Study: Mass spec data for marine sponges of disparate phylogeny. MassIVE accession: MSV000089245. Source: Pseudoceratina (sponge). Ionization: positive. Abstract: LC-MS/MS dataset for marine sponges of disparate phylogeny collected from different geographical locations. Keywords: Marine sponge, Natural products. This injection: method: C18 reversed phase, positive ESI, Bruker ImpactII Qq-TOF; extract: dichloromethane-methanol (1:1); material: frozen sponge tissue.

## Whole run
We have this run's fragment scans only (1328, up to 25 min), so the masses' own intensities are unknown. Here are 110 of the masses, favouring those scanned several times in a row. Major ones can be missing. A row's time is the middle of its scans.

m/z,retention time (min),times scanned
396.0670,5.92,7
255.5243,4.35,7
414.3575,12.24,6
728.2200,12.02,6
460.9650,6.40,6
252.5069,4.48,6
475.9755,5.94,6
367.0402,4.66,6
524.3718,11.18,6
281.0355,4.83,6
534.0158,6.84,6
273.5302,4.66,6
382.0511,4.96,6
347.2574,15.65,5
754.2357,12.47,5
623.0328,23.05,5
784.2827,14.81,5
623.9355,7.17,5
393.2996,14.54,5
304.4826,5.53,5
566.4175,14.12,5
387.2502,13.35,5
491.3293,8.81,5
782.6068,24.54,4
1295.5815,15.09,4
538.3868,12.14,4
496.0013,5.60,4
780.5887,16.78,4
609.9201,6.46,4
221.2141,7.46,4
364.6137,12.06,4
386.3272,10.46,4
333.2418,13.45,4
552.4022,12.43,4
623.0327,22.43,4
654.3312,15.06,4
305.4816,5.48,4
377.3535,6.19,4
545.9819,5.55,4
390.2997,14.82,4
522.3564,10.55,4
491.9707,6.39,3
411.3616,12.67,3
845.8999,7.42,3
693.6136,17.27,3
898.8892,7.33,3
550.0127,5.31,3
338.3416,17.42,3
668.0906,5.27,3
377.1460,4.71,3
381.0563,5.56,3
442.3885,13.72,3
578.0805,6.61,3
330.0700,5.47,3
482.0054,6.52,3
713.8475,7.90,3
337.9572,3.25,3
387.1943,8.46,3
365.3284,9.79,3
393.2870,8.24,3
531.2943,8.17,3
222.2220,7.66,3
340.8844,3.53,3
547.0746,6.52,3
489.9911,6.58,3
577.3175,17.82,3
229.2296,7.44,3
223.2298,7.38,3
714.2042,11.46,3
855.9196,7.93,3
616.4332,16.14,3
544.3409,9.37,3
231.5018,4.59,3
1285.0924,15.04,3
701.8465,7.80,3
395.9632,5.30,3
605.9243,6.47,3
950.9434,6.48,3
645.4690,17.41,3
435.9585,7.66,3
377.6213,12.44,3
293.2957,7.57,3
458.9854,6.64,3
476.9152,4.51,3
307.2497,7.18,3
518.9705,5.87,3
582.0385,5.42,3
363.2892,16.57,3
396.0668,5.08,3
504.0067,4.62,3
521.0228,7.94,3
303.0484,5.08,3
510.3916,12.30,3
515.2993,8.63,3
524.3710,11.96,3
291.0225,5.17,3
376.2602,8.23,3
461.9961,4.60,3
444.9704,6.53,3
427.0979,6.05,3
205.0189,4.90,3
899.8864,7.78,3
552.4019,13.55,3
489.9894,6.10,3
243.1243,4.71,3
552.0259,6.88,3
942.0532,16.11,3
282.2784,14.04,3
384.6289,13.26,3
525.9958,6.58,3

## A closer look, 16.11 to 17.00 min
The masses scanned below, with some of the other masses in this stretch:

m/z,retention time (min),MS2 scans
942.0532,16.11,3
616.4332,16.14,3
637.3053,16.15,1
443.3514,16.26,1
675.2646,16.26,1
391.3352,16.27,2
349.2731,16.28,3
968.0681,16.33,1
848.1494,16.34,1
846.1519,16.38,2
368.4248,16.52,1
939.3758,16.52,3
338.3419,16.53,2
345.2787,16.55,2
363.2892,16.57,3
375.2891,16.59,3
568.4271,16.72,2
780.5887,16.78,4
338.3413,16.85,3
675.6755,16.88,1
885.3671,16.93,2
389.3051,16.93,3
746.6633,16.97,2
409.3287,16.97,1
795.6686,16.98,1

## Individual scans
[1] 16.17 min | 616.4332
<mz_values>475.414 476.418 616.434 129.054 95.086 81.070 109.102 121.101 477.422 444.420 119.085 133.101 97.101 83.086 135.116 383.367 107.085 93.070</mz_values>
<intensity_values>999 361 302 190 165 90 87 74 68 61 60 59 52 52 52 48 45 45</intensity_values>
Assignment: Composition C33H63NO7P+; not identified further.
Assigned peaks: 81.070 C6H9+; 83.086 C6H11+; 93.070 C7H9+; 95.086 C7H11+; 97.101 C7H13+; 107.085 C8H11+; 109.102 C8H13+; 119.085 C9H11+; 121.101 C9H13+; 129.054 C6H9O3+; 133.101 C10H13+; 135.116 C10H15+; 383.367 C28H47+; 444.420 C30H54NO+; 475.414 C31H55O3+; 616.434 precursor

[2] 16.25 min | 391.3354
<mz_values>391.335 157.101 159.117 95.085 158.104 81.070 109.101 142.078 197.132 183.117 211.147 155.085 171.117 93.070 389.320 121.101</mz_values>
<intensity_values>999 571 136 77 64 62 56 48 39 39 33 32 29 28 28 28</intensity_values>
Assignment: Best ion formula, uncertain: C29H43+. This ion alone may not settle the call.
Assigned peaks: 81.070 C6H9+; 93.070 C7H9+; 95.085 C7H11+; 109.101 C8H13+; 121.101 C9H13+; 155.085 C12H11+; 157.101 C12H13+; 159.117 C12H15+; 171.117 C13H15+; 183.117 C14H15+; 197.132 C15H17+; 211.147 C16H19+; 391.335 precursor

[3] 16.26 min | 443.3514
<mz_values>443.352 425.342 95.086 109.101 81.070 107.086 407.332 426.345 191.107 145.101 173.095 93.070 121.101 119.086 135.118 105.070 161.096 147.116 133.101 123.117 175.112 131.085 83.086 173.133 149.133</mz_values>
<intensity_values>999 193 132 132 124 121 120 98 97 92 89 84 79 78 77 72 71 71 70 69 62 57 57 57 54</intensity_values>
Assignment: Composition C29H47O3+; not identified further. Likely class: Steroids and steroid derivatives.
Assigned peaks: 81.070 C6H9+; 83.086 C6H11+; 93.070 C7H9+; 95.086 C7H11+; 105.070 C8H9+; 107.086 C8H11+; 109.101 C8H13+; 119.086 C9H11+; 121.101 C9H13+; 123.117 C9H15+; 131.085 C10H11+; 133.101 C10H13+; 135.118 C10H15+; 145.101 C11H13+; 147.116 C11H15+; 149.133 C11H17+; 161.096 C11H13O+; 173.095 C12H13O+; 173.133 C13H17+; 175.112 C12H15O+; 191.107 C12H15O2+; 407.332 C29H43O+ (loss of 2 H2O); 425.342 C29H45O2+ (loss of H2O); 443.352 precursor

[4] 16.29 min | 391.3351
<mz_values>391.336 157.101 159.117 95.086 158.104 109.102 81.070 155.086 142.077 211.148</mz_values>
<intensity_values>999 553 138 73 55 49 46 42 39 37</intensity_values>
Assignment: Best ion formula, uncertain: C29H43+. This ion alone may not settle the call.
Assigned peaks: 81.070 C6H9+; 95.086 C7H11+; 109.102 C8H13+; 155.086 C12H11+; 157.101 C12H13+; 159.117 C12H15+; 211.148 C16H19+; 391.336 precursor

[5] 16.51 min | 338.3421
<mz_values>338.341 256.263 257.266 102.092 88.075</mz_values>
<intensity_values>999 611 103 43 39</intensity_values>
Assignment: [M+H]+ of C22H43NO; probably N-cyclohexylhexadecanamide, CCCCCCCCCCCCCCCC(=O)NC1CCCCC1 or a near isomer.
Assigned peaks: 88.075 C4H10NO+; 102.092 C5H12NO+; 256.263 C16H34NO+ (loss of C6H10); 338.341 precursor

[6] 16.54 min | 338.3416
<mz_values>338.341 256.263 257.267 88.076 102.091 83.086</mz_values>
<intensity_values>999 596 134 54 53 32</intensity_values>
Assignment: [M+H]+ of C22H43NO; probably N-cyclohexylhexadecanamide, CCCCCCCCCCCCCCCC(=O)NC1CCCCC1 or a near isomer. Likely class: Fatty Acyls.
Assigned peaks: 83.086 C6H11+; 88.076 C4H10NO+; 102.091 C5H12NO+; 256.263 C16H34NO+ (loss of C6H10); 338.341 precursor

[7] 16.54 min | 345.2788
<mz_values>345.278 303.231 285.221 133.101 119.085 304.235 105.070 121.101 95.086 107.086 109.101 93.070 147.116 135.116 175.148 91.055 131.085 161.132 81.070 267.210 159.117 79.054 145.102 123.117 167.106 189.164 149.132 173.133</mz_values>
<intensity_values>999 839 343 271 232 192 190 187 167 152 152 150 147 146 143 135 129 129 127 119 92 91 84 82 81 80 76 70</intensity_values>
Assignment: A weak lead: FA 20:5 ester of isopropanol, C23H36O2, [M+H]+.
Assigned peaks: 79.054 C6H7+; 81.070 C6H9+; 91.055 C7H7+; 93.070 C7H9+; 95.086 C7H11+; 105.070 C8H9+; 107.086 C8H11+; 109.101 C8H13+; 119.085 C9H11+; 121.101 C9H13+; 123.117 C9H15+; 131.085 C10H11+; 133.101 C10H13+; 135.116 C10H15+; 145.102 C11H13+; 147.116 C11H15+; 149.132 C11H17+; 159.117 C12H15+; 161.132 C12H17+; 167.106 C10H15O2+; 173.133 C13H17+; 175.148 C13H19+; 189.164 C14H21+; 267.210 C20H27+; 285.221 C20H29O+ (loss of C3H8O); 303.231 C20H31O2+ (loss of C3H6); 345.278 precursor

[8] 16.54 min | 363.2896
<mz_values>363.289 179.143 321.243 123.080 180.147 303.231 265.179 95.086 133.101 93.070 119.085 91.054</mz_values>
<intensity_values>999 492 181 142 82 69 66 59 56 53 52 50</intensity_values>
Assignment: Best ion formula, uncertain: C23H39O3+.
Assigned peaks: 91.054 C7H7+; 93.070 C7H9+; 95.086 C7H11+; 119.085 C9H11+; 123.080 C8H11O+; 133.101 C10H13+; 179.143 C12H19O+; 265.179 C16H25O3+ (loss of C7H14); 303.231 C20H31O2+ (loss of C3H8O); 321.243 C20H33O3+ (loss of C3H6); 363.289 precursor

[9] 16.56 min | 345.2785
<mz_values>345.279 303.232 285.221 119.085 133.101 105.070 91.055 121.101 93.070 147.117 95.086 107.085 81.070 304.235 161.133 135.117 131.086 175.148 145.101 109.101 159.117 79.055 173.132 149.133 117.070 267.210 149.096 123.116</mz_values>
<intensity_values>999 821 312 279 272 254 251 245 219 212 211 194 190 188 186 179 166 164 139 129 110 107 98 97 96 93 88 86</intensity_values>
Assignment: A weak lead: FA 20:5 ester of isopropanol, C23H36O2, [M+H]+.
Assigned peaks: 79.055 C6H7+; 81.070 C6H9+; 91.055 C7H7+; 93.070 C7H9+; 95.086 C7H11+; 105.070 C8H9+; 107.085 C8H11+; 109.101 C8H13+; 117.070 C9H9+; 119.085 C9H11+; 121.101 C9H13+; 123.116 C9H15+; 131.086 C10H11+; 133.101 C10H13+; 135.117 C10H15+; 145.101 C11H13+; 147.117 C11H15+; 149.096 C10H13O+; 149.133 C11H17+; 159.117 C12H15+; 161.133 C12H17+; 173.132 C13H17+; 175.148 C13H19+; 267.210 C20H27+; 285.221 C20H29O+ (loss of C3H8O); 303.232 C20H31O2+ (loss of C3H6); 345.279 precursor

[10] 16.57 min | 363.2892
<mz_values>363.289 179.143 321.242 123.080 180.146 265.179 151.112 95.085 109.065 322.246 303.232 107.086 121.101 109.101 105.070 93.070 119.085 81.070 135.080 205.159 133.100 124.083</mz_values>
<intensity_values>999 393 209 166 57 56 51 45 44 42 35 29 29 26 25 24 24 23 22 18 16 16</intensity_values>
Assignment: Best ion formula, uncertain: C23H39O3+.
Assigned peaks: 81.070 C6H9+; 93.070 C7H9+; 95.085 C7H11+; 105.070 C8H9+; 107.086 C8H11+; 109.065 C7H9O+; 109.101 C8H13+; 119.085 C9H11+; 121.101 C9H13+; 123.080 C8H11O+; 133.100 C10H13+; 135.080 C9H11O+; 151.112 C10H15O+; 179.143 C12H19O+; 205.159 C14H21O+; 265.179 C16H25O3+ (loss of C7H14); 303.232 C20H31O2+ (loss of C3H8O); 321.242 C20H33O3+ (loss of C3H6); 363.289 precursor

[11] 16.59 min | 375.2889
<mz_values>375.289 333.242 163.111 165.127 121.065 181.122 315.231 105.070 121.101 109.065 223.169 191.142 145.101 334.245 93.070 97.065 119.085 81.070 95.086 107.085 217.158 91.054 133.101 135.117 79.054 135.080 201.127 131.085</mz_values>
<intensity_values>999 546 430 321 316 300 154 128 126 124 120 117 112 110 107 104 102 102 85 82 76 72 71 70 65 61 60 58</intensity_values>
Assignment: Best ion formula, uncertain: C24H39O3+.
Assigned peaks: 79.054 C6H7+; 81.070 C6H9+; 91.054 C7H7+; 93.070 C7H9+; 95.086 C7H11+; 97.065 C6H9O+; 105.070 C8H9+; 107.085 C8H11+; 109.065 C7H9O+; 119.085 C9H11+; 121.065 C8H9O+; 121.101 C9H13+; 131.085 C10H11+; 133.101 C10H13+; 135.080 C9H11O+; 135.117 C10H15+; 145.101 C11H13+; 163.111 C11H15O+; 165.127 C11H17O+; 181.122 C11H17O2+; 191.142 C13H19O+; 201.127 C14H17O+; 217.158 C15H21O+; 223.169 C14H23O2+; 315.231 C21H31O2+ (loss of C3H8O); 333.242 C21H33O3+ (loss of C3H6); 375.289 precursor

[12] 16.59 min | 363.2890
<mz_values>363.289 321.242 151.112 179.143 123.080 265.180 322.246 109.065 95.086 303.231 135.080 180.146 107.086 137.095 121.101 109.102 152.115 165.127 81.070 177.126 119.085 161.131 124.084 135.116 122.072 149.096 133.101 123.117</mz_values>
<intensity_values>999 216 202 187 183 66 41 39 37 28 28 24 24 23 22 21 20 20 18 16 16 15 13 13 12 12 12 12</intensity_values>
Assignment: Best ion formula, uncertain: C23H39O3+.
Assigned peaks: 81.070 C6H9+; 95.086 C7H11+; 107.086 C8H11+; 109.065 C7H9O+; 109.102 C8H13+; 119.085 C9H11+; 121.101 C9H13+; 123.080 C8H11O+; 123.117 C9H15+; 133.101 C10H13+; 135.080 C9H11O+; 135.116 C10H15+; 137.095 C9H13O+; 149.096 C10H13O+; 151.112 C10H15O+; 161.131 C12H17+; 165.127 C11H17O+; 177.126 C12H17O+; 179.143 C12H19O+; 265.180 C16H25O3+ (loss of C7H14); 303.231 C20H31O2+ (loss of C3H8O); 321.242 C20H33O3+ (loss of C3H6); 363.289 precursor

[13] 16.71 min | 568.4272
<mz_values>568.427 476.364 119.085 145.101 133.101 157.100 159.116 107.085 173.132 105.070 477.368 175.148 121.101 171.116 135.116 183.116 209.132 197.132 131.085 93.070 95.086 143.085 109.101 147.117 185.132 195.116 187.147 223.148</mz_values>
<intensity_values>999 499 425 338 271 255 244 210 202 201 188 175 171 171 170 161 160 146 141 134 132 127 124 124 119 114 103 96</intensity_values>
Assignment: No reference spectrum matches. Ranked ion formulas (unconfirmed): C36H59NO2P+, score 0.09. Small ions: 109.101 C8H13+, 95.086 C7H11+, 93.070 C7H9+.

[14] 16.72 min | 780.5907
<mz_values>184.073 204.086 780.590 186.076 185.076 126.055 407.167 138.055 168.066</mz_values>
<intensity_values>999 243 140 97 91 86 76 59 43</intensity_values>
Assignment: Best ion formula, uncertain: C45H83NO7P+.
Assigned peaks: 126.055 C6H8NO2+; 138.055 C7H8NO2+; 168.066 C8H10NO3+; 184.073 C5H15NO4P+; 780.590 precursor

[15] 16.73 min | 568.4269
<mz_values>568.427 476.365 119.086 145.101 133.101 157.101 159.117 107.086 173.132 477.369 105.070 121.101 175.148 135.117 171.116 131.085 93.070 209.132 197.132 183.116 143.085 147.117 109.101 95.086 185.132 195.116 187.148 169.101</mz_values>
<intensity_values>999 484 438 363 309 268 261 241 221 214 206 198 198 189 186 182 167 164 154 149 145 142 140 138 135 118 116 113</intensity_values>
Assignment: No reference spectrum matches. No formula scored well. Small ions: 119.086 C9H11+, 109.101 C8H13+, 107.086 C8H11+, 105.070 C8H9+, 95.086 C7H11+, 93.070 C7H9+.

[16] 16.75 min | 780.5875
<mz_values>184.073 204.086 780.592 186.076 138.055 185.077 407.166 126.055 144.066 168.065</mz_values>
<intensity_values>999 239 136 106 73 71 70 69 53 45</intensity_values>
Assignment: Best ion formula, uncertain: C45H83NO7P+.
Assigned peaks: 126.055 C6H8NO2+; 138.055 C7H8NO2+; 144.066 C6H10NO3+; 168.065 C8H10NO3+; 184.073 C5H15NO4P+; 780.592 precursor

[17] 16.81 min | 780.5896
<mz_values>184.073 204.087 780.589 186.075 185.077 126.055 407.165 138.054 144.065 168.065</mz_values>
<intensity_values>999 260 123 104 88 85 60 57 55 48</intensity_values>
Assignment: Best ion formula, uncertain: C45H83NO7P+.
Assigned peaks: 126.055 C6H8NO2+; 138.054 C7H8NO2+; 144.065 C6H10NO3+; 168.065 C8H10NO3+; 184.073 C5H15NO4P+; 780.589 precursor

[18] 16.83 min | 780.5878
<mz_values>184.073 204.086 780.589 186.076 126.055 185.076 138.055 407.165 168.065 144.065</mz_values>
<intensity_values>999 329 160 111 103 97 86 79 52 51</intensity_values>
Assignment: Best ion formula, uncertain: C45H83NO7P+. Likely class: Glycerophospholipids.
Assigned peaks: 126.055 C6H8NO2+; 138.055 C7H8NO2+; 144.065 C6H10NO3+; 168.065 C8H10NO3+; 184.073 C5H15NO4P+; 780.589 precursor

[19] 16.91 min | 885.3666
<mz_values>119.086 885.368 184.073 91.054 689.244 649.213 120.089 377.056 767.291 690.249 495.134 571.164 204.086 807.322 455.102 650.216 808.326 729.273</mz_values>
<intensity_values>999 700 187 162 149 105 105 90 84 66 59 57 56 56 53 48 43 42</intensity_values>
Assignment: [M+H]+ of C53H58O8P2; best candidate, uncertain: CC(C)(c1ccccc1)c1ccc(OP2(=O)OCC3(CO2)COP(=O)(Oc2ccc(C(C)(C)c4ccccc4)cc2C(C)(C)c2ccccc2)OC3)c(C(C)(C)c2ccccc2)c1. A better scan would help confirm this.
Assigned peaks: 91.054 C7H7+; 119.086 C9H11+; 729.273 C41H47O8P2+; 807.322 C47H53O8P2+ (loss of C6H6); 885.368 precursor
Chance of each structure for C53H58O8P2 [M+H]+: CC(C)(c1ccccc1)c1ccc(OP2(=O)OCC3(CO2)COP(=O)(Oc2ccc(C(C)(C)c4ccccc4)cc2C(C)(C)c2ccccc2)OC3)c(C(C)(C)c2ccccc2)c1, p=52%; other, p=48%

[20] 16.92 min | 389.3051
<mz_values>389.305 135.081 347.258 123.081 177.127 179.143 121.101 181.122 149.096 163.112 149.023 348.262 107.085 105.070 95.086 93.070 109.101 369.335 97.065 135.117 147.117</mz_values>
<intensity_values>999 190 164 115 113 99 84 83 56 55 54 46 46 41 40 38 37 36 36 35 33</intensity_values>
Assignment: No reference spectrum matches. Ranked ion formulas (unconfirmed): C25H41O3+, score 0.68. If C25H41O3+: assigned ions: 347.258 C22H35O3+, 181.122 C11H17O2+, 179.143 C12H19O+, 177.127 C12H17O+, 163.112 C11H15O+, 149.096 C10H13O+, 149.023 C8H5O3+, 147.117 C11H15+, 135.117 C10H15+, 135.081 C9H11O+, 123.081 C8H11O+, 121.101 C9H13+, 109.101 C8H13+, 107.085 C8H11+, 105.070 C8H9+, 97.065 C6H9O+, 95.086 C7H11+, 93.070 C7H9+. Losses from the precursor: C3H6 to 347.258.

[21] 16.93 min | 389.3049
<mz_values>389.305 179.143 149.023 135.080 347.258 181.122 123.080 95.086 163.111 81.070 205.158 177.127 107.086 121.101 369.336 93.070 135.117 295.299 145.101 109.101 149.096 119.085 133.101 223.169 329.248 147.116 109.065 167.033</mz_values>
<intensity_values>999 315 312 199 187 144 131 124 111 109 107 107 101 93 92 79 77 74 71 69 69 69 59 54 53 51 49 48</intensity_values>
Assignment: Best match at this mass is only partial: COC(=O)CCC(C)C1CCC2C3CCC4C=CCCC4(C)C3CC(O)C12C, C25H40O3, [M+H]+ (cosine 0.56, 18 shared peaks). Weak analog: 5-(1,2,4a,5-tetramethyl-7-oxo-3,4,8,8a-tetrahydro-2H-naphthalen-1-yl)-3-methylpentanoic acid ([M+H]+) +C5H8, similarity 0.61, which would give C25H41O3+. Ranked ion formulas (unconfirmed): C25H41O3+, score 0.74. If C25H41O3+: assigned product ions: 347.258 C22H35O3+, 329.248 C22H33O2+, 223.169 C14H23O2+, 205.158 C14H21O+, 181.122 C11H17O2+, 179.143 C12H19O+, 177.127 C12H17O+, 163.111 C11H15O+, 149.096 C10H13O+, 149.023 C8H5O3+, 147.116 C11H15+, 145.101 C11H13+, 135.117 C10H15+, 135.080 C9H11O+, 133.101 C10H13+, 123.080 C8H11O+, 121.101 C9H13+, 119.085 C9H11+, 109.101 C8H13+, 109.065 C7H9O+, 107.086 C8H11+, 95.086 C7H11+, 93.070 C7H9+, 81.070 C6H9+. Losses from the precursor: C3H6 to 347.258.

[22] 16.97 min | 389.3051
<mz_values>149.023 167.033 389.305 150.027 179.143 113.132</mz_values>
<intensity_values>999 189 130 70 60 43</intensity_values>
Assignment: Best ion formula, uncertain: C23H42NaO3+. This ion alone may not settle the call.

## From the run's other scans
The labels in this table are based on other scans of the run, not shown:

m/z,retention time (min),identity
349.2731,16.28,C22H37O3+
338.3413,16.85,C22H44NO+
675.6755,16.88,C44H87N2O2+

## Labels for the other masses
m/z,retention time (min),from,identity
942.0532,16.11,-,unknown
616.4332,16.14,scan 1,C33H63NO7P+
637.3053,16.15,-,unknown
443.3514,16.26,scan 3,C29H47O3+
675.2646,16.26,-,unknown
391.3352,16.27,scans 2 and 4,tentatively C29H43+
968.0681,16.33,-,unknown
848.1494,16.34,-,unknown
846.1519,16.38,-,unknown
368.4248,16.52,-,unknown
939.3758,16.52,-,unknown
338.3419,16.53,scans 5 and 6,"likely N-cyclohexylhexadecanamide or an isomer, C22H43NO [M+H]+, usually a lab contaminant"
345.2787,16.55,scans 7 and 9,"tentatively FA 20:5 ester of isopropanol, C23H36O2 [M+H]+"
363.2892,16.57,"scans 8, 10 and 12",tentatively C23H39O3+
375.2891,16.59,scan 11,tentatively C24H39O3+
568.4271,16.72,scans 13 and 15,unknown
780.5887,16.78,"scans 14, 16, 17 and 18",tentatively C45H83NO7P+
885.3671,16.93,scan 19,"tentatively CC(C)(c1ccccc1)c1ccc(OP2(=O)OCC3(CO2)COP(=O)(Oc2ccc(C(C)(C)c4ccccc4)cc2C(C)(C)c2ccccc2)OC3)c(C(C)(C)c2ccccc2)c1, C53H58O8P2 [M+H]+, usually a lab contaminant"
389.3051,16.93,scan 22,tentatively C23H42NaO3+
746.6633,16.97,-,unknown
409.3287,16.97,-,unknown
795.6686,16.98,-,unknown